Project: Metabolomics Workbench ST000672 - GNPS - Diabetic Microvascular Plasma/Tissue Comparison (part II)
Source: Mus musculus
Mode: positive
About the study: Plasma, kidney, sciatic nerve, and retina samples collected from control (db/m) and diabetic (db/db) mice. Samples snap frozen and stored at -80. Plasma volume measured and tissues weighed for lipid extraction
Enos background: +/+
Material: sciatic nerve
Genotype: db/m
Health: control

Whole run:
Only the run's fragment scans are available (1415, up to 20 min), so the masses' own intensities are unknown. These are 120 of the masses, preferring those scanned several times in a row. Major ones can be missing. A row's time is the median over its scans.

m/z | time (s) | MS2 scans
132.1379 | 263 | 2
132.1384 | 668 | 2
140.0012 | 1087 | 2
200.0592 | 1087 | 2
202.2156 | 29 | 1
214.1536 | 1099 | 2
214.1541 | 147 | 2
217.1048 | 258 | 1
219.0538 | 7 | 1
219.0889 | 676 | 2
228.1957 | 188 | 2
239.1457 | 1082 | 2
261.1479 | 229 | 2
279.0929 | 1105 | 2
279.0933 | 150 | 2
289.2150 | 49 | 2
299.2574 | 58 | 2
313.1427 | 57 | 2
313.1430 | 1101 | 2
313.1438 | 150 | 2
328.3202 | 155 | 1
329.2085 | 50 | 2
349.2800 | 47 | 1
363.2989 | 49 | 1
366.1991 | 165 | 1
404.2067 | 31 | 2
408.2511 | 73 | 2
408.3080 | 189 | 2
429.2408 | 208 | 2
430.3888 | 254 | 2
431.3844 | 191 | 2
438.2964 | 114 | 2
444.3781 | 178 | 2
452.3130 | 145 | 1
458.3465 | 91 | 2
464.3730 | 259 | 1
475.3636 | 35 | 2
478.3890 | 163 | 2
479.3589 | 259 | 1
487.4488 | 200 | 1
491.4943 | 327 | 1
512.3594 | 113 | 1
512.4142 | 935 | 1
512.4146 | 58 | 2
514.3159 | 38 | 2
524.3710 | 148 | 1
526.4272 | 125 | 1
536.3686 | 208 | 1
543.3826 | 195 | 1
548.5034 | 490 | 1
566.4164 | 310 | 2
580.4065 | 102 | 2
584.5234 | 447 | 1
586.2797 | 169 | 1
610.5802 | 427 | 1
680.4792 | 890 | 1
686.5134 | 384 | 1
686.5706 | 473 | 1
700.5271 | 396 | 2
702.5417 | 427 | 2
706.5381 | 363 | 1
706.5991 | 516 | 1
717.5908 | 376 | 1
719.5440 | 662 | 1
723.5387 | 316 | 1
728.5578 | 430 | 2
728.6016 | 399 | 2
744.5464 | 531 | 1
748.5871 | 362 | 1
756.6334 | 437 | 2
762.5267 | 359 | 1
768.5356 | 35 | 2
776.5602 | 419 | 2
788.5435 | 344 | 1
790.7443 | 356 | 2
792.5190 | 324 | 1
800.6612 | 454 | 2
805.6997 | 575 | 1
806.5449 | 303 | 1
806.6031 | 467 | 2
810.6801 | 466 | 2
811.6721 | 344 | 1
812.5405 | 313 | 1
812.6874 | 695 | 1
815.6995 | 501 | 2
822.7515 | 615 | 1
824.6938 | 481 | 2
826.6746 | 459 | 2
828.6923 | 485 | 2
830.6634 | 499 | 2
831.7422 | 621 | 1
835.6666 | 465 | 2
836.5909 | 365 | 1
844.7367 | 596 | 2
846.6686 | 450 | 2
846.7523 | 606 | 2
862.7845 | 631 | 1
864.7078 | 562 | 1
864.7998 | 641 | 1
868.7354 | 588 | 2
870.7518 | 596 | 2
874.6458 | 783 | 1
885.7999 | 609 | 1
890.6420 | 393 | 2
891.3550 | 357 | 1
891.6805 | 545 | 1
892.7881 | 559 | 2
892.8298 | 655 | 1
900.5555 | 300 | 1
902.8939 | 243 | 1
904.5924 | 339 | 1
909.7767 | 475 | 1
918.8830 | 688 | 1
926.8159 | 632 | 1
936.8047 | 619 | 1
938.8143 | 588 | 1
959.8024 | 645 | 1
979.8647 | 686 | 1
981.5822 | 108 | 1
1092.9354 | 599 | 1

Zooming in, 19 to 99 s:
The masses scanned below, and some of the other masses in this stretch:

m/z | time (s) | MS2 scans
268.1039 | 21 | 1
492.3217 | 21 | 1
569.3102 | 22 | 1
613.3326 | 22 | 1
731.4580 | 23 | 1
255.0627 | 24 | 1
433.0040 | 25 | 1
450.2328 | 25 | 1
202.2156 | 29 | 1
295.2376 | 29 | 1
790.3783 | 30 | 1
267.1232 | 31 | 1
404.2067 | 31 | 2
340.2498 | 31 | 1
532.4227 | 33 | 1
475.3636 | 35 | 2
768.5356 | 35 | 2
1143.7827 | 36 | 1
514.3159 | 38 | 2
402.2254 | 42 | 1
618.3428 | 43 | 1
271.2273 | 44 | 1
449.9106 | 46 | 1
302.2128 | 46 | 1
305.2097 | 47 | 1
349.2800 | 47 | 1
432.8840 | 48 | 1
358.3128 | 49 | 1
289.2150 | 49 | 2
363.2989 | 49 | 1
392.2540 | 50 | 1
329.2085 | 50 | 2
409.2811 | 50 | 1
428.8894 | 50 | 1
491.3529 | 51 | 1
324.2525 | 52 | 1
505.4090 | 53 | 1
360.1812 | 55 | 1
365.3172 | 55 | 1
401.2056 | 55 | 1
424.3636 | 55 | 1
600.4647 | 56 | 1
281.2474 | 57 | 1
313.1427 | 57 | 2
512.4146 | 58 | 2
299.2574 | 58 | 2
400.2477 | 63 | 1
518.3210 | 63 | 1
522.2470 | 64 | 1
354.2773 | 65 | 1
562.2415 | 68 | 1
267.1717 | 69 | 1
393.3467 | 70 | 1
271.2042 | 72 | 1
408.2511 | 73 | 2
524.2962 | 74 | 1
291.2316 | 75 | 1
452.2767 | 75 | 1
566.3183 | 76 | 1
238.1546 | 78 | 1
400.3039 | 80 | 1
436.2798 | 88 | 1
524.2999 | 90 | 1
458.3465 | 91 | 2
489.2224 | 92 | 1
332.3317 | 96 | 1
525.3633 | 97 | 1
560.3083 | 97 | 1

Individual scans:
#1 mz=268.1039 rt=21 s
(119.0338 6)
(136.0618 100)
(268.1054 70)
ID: Ion formula C10H14N5O4+; adduct and structure open. (p = 0.99).
Peak assignments: 268.1054 = C10H14N5O4+ (precursor); 136.0618 = C5H6N5+; 119.0338 = C4H7O4+

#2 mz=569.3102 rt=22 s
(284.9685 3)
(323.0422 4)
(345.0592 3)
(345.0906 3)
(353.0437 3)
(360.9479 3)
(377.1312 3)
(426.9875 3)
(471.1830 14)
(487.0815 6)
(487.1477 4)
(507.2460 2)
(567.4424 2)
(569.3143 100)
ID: Ion formula probably C24H50NaO13+. Another ion of the same compound would help confirm this.

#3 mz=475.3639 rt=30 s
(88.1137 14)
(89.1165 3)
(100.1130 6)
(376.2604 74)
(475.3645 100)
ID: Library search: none. Tentative formulas, best first: C27H47N4O3+ 0.22. Low-mass fragments fit 100.1130 C6H14N+.

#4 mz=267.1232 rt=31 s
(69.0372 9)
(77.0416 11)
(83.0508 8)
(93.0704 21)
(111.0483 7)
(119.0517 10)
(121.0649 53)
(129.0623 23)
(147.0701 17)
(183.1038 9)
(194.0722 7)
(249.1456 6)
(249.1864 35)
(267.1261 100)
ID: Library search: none. No formula scored well. Losses from the precursor: C6H10O4 to 121.0649. Low-mass fragments fit 93.0704 C7H9+.

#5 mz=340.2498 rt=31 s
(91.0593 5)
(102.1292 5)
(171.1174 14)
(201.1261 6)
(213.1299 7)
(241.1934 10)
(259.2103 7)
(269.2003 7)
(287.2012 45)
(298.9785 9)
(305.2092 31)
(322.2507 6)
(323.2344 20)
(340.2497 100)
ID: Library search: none. No formula scored well.

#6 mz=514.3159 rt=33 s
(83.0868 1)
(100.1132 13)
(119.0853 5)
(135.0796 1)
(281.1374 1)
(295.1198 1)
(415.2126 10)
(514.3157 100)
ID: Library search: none. Tentative formulas, best first: C30H44NO6+ 0.72. Assuming C30H44NO6+: peaks explained: 415.2126 C24H31O6+, 295.1198 C15H19O6+, 281.1374 C15H21O5+, 119.0853 C9H11+, 100.1132 C6H14N+.

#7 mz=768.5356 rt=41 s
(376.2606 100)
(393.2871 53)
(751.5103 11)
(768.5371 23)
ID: Ion formula probably C42H70N7O6+. Another ion of the same compound would help confirm this. (p = 0.65).
Peak assignments: 768.5371 = C42H70N7O6+ (precursor); 751.5103 = C42H67N6O6+; 393.2871 = C21H37N4O3+; 376.2606 = C21H34N3O3+

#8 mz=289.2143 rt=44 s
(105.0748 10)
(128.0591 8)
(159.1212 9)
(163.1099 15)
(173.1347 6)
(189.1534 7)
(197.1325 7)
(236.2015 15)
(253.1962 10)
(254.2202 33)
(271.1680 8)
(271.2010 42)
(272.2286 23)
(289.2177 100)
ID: Ion formula probably C19H29O2+. A better scan would help confirm this.

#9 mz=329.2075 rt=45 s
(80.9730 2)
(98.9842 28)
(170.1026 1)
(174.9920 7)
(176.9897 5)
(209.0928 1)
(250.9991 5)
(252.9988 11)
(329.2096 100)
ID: Ion formula C19H30NaO3+; adduct and structure open. Another ion of the same compound would help confirm this.

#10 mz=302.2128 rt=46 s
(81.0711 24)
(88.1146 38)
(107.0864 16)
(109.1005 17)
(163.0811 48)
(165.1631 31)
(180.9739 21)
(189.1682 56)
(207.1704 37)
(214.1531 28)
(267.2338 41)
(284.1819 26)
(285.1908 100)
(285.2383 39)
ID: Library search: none. No formula scored well. Low-mass fragments fit 107.0864 C8H11+.

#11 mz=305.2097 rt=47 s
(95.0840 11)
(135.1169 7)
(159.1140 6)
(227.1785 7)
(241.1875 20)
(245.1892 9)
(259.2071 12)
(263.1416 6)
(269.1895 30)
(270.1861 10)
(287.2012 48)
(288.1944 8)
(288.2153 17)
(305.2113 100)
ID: Ion formula C19H29O3+; adduct and structure open. (p = 0.99).
Peak assignments: 305.2113 = C19H29O3+ (precursor); 287.2012 = C19H27O2+; 269.1895 = C19H25O+; 259.2071 = C18H27O+; 245.1892 = C17H25O+; 135.1169 = C10H15+

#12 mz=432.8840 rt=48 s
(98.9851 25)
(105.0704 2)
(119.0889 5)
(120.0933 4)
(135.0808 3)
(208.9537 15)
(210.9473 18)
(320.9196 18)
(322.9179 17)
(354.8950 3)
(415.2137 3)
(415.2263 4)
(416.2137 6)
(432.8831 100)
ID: Reads as inorganic or metal-containing ion. (p = 0.80)

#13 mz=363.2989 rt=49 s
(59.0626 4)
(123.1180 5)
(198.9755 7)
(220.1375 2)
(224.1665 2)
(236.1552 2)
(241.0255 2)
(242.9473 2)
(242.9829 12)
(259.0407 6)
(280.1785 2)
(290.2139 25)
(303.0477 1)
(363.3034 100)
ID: Ion formula probably C22H39N2O2+. (p = 0.64).
Possible structures for C22H38N2O2 [M+H]+ (probability): CCC12CC3CC(O)(C1)CC(C(=O)NC1CC(C)(C)NC(C)(C)C1)(C3)C2 (in silico), p=0.12; something else, p=0.88
Peak assignments: 363.3034 = C22H39N2O2+ (precursor); 290.2139 = C18H28NO2+; 123.1180 = C9H15+

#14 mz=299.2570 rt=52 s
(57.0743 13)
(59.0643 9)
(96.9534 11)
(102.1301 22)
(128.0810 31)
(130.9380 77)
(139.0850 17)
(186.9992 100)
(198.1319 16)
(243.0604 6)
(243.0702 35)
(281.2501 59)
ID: Ion formula C18H35O3+; adduct and structure open. A better scan would help confirm this.

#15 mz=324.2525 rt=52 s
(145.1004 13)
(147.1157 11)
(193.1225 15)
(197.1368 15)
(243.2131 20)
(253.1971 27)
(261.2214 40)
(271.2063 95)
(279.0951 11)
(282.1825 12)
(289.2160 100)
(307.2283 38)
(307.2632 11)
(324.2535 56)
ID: C19H34NO3+; most likely C19H30O3 as [M+NH4]+. No structure assigned. (p = 0.92).
Possible structures for C19H30O3 [M+NH4]+ (probability): Oxandrolone, CC12COC(=O)CC1CCC1C2CCC2(C)C1CCC2(C)O, p=0.17; 16-alpha-hydroxyandrosterone, CC12CCC3C(CCC4CC(O)CCC43C)C1CC(O)C2=O, p=0.08; something else, p=0.75
Peak assignments: 324.2535 = C19H34NO3+ (precursor); 307.2283 = C19H31O3+; 289.2160 = C19H29O2+; 271.2063 = C19H27O+; 261.2214 = C18H29O+; 253.1971 = C19H25+; 193.1225 = C12H17O2+

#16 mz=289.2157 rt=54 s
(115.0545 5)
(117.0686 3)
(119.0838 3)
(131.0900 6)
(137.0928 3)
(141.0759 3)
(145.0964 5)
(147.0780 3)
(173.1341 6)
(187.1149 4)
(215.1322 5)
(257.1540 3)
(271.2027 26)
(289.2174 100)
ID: Elutes with scan 15, and the two masses fit one molecule, C19H30O3, as [M+NH4]+ there and [M+H-H2O]+ here. The ion is then C19H29O2+.

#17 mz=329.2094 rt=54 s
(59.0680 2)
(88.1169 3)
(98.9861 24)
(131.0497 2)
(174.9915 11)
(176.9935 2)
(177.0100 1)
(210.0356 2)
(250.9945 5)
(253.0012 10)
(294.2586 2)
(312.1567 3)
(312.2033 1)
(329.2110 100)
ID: Appears at about the same time as scan 15, and the two masses fit one molecule, C19H30O3, as [M+NH4]+ there and [M+Na]+ here. The ion is then C19H30NaO3+.

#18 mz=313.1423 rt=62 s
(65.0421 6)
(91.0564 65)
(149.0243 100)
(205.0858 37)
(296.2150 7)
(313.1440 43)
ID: Likely Benzyl butyl phthalate, CCCCOC(=O)c1ccccc1C(=O)OCc1ccccc1 or a close isomer (C19H20O4, [M+H]+). (p = 0.79). Likely class: Benzene and substituted derivatives. A better scan would help confirm this.
Peak assignments: 313.1440 = C19H21O4+ (precursor); 205.0858 = C12H13O3+; 149.0243 = C8H5O3+

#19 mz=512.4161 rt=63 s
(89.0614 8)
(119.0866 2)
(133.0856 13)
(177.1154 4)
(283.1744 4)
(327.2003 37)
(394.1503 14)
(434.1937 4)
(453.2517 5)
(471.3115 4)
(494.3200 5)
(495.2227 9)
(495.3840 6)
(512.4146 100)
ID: C26H58NO8+; most likely C26H54O8 as [M+NH4]+. No structure assigned. (p = 0.87). Likely class: Organooxygen compounds.
Possible structures for C26H54O8 [M+NH4]+ (probability): Dodecylheptaglycol, CCCCCCCCCCCCOCCOCCOCCOCCOCCOCCOCCO, p=0.38; CCCCCCCCCCC(C)OCCOCCOCCOCCOCCOCCOCCO (in silico), p=0.05; something else, p=0.57
Peak assignments: 512.4146 = C26H58NO8+ (precursor); 327.2003 = C14H31O8+; 283.1744 = C12H27O7+; 177.1154 = C11H15NO+•; 133.0856 = C6H13O3+; 119.0866 = C9H11+

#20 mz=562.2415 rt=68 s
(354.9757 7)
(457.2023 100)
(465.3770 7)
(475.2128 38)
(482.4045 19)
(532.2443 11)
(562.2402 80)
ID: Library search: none. Tentative formulas, best first: C32H36NO8+ 0.24.

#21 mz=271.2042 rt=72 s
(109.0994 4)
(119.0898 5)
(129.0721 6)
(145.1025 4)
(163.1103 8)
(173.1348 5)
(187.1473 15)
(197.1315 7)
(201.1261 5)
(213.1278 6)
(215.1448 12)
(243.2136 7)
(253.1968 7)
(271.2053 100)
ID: Ion formula probably C19H27O+. Another ion of the same compound would help confirm this.

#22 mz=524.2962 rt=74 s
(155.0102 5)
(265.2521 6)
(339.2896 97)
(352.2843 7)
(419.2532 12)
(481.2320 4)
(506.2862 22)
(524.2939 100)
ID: Tentative: LPS 18:1 (C24H46NO9P, [M+H]+). Compound class: lysophosphatidylserine.
Peak assignments: 524.2939 = C24H47NO9P+ (precursor); 506.2862 = C24H45NO8P+; 352.2843 = C21H38NO3+; 339.2896 = C21H39O3+; 265.2521 = C18H33O+; 155.0102 = C3H8O5P+

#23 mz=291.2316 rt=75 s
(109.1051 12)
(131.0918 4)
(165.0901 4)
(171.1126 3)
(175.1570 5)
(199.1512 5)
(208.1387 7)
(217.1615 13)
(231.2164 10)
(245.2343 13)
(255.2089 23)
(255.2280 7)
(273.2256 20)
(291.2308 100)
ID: Ion formula probably C19H31O2+.

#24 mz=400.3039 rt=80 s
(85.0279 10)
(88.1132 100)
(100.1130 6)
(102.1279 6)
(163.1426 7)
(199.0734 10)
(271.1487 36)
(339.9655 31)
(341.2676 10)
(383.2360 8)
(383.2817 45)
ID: Ion formula C22H42NO5+; adduct and structure open. (p = 0.98).
Peak assignments: 383.2817 = C22H39O5+; 341.2676 = C20H37O4+; 85.0279 = C4H5O2+

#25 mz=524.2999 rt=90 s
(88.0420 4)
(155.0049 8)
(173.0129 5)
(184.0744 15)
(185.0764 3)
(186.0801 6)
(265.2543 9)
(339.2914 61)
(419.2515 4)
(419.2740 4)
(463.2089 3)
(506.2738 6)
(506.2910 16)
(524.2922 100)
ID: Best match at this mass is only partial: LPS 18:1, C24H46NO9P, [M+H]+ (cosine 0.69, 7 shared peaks). No formula scored well. Losses from the precursor: H2O to 506.2910.

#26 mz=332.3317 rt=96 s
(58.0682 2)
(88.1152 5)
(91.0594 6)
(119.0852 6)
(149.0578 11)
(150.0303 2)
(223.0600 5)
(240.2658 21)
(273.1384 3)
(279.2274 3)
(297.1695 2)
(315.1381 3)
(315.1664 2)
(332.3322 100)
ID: Ion formula C23H42N+; adduct and structure open.

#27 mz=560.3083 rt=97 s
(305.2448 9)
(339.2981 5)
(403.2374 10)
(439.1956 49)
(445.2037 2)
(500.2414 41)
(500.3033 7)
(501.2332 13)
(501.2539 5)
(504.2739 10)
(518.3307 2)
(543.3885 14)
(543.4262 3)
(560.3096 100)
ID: Ion formula probably C26H52KNO7P+. A better scan would help confirm this.

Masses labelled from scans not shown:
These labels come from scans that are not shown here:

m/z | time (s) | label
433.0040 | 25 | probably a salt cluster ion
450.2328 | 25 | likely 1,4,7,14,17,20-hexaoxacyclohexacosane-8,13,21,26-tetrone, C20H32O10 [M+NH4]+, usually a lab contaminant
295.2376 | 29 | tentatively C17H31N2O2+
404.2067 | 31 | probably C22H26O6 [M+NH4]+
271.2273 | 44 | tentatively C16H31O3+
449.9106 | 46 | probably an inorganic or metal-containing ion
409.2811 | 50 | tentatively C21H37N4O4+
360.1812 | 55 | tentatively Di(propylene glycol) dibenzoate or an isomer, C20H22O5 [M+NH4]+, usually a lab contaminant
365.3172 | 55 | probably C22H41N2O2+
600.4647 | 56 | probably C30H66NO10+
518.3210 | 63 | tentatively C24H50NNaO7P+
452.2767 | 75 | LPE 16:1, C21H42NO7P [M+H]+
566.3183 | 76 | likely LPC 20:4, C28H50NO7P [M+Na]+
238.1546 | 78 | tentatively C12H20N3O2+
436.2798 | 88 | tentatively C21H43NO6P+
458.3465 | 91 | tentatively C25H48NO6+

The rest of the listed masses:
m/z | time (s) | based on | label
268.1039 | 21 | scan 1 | C10H14N5O4+
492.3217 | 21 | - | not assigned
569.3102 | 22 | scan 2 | tentatively C24H50NaO13+
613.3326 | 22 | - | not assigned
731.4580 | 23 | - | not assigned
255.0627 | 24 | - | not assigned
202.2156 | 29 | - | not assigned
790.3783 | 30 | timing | probably [2M+NH4]+ of the molecule that gives 404.2067 (C22H26O6)
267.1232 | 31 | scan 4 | not assigned
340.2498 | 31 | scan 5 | not assigned
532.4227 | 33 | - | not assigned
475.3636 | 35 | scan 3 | not assigned
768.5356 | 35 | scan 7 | tentatively C42H70N7O6+
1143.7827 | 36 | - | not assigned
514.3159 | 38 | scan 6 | not assigned
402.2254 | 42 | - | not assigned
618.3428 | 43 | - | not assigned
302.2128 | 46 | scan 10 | not assigned
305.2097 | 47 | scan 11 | C19H29O3+
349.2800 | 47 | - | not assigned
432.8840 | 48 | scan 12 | probably an inorganic or metal-containing ion
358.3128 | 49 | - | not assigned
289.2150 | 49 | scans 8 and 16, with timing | probably [M+H-H2O]+ of the molecule that gives 324.2525 (C19H30O3)
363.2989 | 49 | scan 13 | tentatively C22H39N2O2+
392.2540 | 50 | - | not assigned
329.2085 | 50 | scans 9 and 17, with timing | probably [M+Na]+ of the molecule that gives 324.2525 (C19H30O3)
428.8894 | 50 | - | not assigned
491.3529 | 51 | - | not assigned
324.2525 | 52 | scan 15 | probably C19H30O3 [M+NH4]+
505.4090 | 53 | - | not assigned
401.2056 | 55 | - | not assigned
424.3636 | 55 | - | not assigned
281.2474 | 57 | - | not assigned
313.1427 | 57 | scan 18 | likely Benzyl butyl phthalate or an isomer, C19H20O4 [M+H]+, usually a lab contaminant
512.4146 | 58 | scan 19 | probably C26H54O8 [M+NH4]+
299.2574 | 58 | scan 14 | probably C18H35O3+
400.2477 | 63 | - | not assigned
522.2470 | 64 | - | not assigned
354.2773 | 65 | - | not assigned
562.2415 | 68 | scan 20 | not assigned
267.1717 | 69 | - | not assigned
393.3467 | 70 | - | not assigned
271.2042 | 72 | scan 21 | tentatively C19H27O+
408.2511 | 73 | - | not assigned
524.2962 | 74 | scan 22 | tentatively LPS 18:1 or an isomer, C24H46NO9P [M+H]+
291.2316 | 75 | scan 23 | tentatively C19H31O2+
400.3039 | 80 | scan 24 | C22H42NO5+
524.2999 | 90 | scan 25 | not assigned
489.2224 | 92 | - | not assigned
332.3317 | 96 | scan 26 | probably C23H42N+
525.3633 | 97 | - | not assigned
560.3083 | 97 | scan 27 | tentatively C26H52KNO7P+

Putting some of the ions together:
- At 31 s, 2 masses probably come from one molecule, C22H26O6: 404.2067 [M+NH4]+ and 790.3783 [2M+NH4]+.
- At 52 s, 3 masses probably come from one molecule, C19H30O3: 324.2525 [M+NH4]+, 329.2085 [M+Na]+ and 289.2150 [M+H-H2O]+.